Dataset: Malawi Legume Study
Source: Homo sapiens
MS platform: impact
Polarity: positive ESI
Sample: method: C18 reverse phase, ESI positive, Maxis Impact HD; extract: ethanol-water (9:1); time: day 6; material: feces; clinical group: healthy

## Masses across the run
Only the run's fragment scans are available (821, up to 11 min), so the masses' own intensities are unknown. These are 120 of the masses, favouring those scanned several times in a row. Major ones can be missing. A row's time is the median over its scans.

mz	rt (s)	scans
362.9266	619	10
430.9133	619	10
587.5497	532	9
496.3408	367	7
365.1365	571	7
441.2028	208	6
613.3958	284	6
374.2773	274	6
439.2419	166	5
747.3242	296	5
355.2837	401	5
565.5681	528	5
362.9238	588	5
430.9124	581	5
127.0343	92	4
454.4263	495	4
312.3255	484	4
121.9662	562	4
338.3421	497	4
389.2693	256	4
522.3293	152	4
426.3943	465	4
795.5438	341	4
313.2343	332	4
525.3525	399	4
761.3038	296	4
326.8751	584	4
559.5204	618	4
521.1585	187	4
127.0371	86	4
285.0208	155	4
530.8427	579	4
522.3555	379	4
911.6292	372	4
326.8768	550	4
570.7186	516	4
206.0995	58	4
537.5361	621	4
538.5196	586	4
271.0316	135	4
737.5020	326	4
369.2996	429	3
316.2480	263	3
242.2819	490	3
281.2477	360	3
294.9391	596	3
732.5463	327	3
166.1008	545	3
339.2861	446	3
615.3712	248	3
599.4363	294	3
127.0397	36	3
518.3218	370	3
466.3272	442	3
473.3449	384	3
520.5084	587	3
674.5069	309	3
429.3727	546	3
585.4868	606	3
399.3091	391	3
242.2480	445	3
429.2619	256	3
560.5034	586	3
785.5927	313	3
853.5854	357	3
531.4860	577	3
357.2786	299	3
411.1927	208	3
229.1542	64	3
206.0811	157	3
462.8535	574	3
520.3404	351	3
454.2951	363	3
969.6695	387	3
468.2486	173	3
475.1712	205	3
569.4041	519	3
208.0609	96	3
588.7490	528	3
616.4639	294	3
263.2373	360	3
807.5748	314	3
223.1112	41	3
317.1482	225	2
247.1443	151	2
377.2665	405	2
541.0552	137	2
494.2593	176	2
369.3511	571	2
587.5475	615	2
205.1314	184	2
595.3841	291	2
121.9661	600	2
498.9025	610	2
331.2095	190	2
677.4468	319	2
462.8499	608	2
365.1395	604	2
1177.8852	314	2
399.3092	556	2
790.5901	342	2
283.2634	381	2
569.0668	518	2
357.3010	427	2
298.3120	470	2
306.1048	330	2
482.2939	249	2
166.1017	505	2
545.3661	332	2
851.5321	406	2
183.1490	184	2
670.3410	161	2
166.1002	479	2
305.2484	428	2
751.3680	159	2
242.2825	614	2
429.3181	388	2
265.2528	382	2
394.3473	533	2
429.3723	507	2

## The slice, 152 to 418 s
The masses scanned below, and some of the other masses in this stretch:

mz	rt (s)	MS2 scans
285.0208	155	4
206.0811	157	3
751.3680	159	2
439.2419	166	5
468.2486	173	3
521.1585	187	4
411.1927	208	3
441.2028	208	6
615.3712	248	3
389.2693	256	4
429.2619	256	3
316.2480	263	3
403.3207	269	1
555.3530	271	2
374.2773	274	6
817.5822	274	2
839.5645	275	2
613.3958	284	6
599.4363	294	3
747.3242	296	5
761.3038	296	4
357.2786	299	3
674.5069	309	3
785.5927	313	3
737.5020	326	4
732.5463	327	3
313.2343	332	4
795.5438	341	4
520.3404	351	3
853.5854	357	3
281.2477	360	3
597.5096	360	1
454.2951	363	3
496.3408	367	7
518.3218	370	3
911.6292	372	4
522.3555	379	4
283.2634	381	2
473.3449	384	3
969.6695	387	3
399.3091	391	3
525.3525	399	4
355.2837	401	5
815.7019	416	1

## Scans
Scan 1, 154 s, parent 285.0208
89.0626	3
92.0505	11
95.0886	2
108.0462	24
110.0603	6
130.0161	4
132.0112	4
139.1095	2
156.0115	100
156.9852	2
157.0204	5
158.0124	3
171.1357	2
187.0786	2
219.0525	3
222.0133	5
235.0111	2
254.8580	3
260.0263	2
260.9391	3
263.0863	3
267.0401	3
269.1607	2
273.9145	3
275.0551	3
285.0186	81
Candidate ion formulas, none certain: C10H10ClN4O2S+, score 0.28. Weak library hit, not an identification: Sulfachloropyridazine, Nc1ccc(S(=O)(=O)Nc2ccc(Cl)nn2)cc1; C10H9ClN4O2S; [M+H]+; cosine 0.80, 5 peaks.

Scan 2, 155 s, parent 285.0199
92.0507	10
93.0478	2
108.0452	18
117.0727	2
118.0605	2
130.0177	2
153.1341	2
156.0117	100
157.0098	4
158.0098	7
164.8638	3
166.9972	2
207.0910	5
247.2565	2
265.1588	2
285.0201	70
[M+H]+ of C10H9ClN4O2S; best candidate, uncertain: Sulfaclozine, Nc1ccc(S(=O)(=O)Nc2cncc(Cl)n2)cc1. A better scan would help confirm this.
Ranked candidates for C10H9ClN4O2S [M+H]+:
- Sulfaclozine, Nc1ccc(S(=O)(=O)Nc2cncc(Cl)n2)cc1, p=0.54
- Sulfachloropyridazine, Nc1ccc(S(=O)(=O)Nc2ccc(Cl)nn2)cc1, p=0.31
- other, p=0.15

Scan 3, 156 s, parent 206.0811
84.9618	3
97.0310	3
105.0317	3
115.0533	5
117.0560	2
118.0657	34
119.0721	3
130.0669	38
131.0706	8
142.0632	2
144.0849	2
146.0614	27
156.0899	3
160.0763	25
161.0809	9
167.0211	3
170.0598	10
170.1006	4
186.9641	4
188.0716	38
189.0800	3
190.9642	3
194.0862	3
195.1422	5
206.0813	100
Mass differences fit H2O to 188.0716, 2 H2O to 170.0598, CH2O2 to 160.0763. Likely Indolelactic acid, O=C(O)C(O)Cc1c[nH]c2ccccc12 (C11H11NO3, [M+H]+). Class: Indoles and derivatives. A better scan would help confirm this.
Ranked candidates for C11H11NO3 [M+H]+:
- Indolelactic acid, O=C(O)C(O)Cc1c[nH]c2ccccc12, p=0.83
- other, p=0.17

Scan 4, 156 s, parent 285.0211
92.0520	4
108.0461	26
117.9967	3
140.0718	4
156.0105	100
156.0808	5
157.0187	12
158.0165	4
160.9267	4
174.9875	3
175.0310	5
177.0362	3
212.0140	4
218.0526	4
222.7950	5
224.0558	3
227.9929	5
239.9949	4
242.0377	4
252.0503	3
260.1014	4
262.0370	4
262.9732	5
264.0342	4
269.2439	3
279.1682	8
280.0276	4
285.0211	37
[M+H]+ of C10H9ClN4O2S; best candidate, uncertain: Sulfaclozine, Nc1ccc(S(=O)(=O)Nc2cncc(Cl)n2)cc1.
Ranked candidates for C10H9ClN4O2S [M+H]+:
- Sulfaclozine, Nc1ccc(S(=O)(=O)Nc2cncc(Cl)n2)cc1, p=0.58
- Sulfachloropyridazine, Nc1ccc(S(=O)(=O)Nc2ccc(Cl)nn2)cc1, p=0.34
- other, p=0.08

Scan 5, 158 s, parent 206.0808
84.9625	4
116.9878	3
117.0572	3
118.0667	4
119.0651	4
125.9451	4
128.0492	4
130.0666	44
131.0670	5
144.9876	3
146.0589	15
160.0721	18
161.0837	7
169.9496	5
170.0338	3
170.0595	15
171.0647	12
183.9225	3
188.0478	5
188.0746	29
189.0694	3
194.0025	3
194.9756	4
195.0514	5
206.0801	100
Mass differences fit 2 H2O to 170.0595, C2H4O2 to 146.0589. Ion formula C11H12NO3+; adduct and structure open. A better scan would help confirm this.

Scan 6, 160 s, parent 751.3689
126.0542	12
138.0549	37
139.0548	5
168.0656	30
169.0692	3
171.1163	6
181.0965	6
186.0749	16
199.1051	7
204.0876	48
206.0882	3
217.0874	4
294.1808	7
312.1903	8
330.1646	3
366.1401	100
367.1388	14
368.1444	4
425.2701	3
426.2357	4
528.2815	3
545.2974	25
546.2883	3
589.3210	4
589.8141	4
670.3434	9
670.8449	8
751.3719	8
Fragments with one fitting formula: 171.1163 C13H15+, 168.0656 C8H10NO3+, 138.0549 C7H8NO2+.

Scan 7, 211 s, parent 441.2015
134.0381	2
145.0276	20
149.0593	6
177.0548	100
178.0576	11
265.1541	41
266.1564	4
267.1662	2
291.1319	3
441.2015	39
[M+H]+, C24H28N2O6, COc1cc(C=CC(=O)NCCCCNC(=O)C=Cc2ccc(O)c(OC)c2)ccc1O, Diferuloyl putrescine [level 2]

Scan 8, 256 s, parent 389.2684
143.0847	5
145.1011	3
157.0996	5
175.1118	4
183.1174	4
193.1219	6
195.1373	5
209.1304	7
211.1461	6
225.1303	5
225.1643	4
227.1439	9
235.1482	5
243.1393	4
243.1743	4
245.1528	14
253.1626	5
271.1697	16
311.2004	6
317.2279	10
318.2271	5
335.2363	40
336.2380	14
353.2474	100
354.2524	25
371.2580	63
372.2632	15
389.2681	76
Ion formula C24H37O4+; adduct and structure open.

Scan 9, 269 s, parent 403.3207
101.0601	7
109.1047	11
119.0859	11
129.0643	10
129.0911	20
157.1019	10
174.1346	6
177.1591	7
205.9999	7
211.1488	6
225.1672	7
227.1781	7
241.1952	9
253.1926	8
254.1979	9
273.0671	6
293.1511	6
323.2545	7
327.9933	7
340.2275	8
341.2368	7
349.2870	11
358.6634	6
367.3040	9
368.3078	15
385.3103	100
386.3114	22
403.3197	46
Ion formula C26H43O3+; adduct and structure open.

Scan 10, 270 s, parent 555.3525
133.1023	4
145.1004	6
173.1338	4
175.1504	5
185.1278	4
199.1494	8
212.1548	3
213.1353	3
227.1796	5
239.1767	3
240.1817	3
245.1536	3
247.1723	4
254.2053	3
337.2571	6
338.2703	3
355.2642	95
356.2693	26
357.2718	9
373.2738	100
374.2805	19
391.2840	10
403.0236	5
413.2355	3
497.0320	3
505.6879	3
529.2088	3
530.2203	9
Likely formula C30H50O9 ([M+H]+, ion C30H51O9+). Class: Steroids and steroid derivatives.

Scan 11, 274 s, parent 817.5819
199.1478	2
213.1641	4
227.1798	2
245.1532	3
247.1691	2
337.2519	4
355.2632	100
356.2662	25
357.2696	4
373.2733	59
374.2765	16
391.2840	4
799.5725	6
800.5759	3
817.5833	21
Ion formula C48H81O10+; adduct and structure open.

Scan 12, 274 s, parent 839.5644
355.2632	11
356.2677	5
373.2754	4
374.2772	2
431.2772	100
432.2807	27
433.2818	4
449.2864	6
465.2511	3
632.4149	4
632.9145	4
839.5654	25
Ion formula C48H80NaO10+; adduct and structure open.

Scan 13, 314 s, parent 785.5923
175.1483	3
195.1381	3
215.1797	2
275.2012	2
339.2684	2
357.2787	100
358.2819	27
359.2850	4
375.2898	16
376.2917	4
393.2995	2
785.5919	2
Ion formula C48H81O8+; adduct and structure open.

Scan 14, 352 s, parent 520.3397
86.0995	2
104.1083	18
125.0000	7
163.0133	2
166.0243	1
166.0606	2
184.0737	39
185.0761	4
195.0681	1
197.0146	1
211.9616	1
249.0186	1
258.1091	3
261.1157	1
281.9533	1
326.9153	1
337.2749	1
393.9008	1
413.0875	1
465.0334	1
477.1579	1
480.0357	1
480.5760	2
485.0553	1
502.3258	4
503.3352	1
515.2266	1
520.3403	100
Fragments are those of a lysophosphatidylcholine. Mass fits LPC 18:2, C26H50NO7P, as [M+H]+.

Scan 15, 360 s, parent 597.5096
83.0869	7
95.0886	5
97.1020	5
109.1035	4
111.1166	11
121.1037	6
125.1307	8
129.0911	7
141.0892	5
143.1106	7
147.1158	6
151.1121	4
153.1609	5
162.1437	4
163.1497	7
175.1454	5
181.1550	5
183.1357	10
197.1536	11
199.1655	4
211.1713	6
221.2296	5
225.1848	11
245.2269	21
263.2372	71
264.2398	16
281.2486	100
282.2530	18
Ion formula C36H69O6+; adduct and structure open. Class: Fatty Acyls.

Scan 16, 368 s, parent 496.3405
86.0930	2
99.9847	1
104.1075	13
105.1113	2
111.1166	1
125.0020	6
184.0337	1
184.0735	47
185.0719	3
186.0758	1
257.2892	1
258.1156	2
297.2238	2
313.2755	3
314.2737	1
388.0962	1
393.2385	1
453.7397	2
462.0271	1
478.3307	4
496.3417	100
LPC 16:0, C24H50NO7P, [M+H]+; lysophosphatidylcholine by its class-specific fragments.

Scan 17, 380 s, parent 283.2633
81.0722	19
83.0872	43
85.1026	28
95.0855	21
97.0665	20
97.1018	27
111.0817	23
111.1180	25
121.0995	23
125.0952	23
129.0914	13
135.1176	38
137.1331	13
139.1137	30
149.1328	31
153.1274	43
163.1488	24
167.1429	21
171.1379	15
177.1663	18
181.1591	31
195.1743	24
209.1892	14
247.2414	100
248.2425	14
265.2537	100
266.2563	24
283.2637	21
Ion formula C18H35O2+; adduct and structure open.

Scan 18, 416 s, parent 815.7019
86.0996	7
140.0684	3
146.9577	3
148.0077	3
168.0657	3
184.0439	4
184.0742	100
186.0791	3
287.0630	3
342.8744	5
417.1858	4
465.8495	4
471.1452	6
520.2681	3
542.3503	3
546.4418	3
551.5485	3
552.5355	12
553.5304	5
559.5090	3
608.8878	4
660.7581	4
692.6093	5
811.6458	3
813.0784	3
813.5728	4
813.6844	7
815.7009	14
Level 3: SM 42:1;O2 | C47H95N2O6P | [M+H]+. Only the total of carbons and double bonds is known.

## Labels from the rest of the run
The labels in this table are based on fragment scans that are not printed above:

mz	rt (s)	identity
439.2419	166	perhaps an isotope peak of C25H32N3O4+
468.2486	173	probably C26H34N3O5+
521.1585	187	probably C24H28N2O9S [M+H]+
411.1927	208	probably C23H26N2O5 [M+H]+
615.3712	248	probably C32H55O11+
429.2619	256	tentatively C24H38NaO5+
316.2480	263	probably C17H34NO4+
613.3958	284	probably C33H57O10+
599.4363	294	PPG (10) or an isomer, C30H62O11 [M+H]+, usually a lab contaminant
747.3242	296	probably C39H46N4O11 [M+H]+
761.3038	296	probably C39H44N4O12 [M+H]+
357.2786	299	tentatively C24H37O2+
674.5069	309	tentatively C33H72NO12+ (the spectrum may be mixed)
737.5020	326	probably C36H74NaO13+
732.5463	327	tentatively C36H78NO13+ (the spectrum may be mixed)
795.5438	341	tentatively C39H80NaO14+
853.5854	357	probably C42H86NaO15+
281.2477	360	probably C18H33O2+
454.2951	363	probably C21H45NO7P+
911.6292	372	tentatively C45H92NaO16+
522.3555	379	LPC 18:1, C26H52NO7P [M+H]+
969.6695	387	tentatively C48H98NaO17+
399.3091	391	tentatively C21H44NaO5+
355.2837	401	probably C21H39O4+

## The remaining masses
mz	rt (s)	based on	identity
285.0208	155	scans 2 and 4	tentatively Sulfaclozine, C10H9ClN4O2S [M+H]+, often an added standard
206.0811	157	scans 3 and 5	likely Indolelactic acid, C11H11NO3 [M+H]+
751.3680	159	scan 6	no label
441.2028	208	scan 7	putatively Diferuloyl putrescine, C24H28N2O6 [M+H]+
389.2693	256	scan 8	C24H37O4+
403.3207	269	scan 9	C26H43O3+
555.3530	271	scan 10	probably C30H50O9 [M+H]+
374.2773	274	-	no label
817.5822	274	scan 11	C48H81O10+
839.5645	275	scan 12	C48H80NaO10+
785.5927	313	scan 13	C48H81O8+
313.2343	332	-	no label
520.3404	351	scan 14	LPC 18:2, C26H50NO7P [M+H]+
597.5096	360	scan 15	C36H69O6+
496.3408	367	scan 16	LPC 16:0, C24H50NO7P [M+H]+
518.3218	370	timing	probably [M+Na]+ of the molecule that gives 496.3408 (LPC 16:0)
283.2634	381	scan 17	C18H35O2+
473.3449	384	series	probably a PEG-type polymer or detergent, in a series 44.026 Da apart in neutral mass
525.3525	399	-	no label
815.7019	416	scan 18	SM 42:1;O2, C47H95N2O6P [M+H]+

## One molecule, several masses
- At 367 s, 2 masses probably come from one molecule, LPC 16:0 (C24H50NO7P): 496.3408 [M+H]+ and 518.3218 [M+Na]+.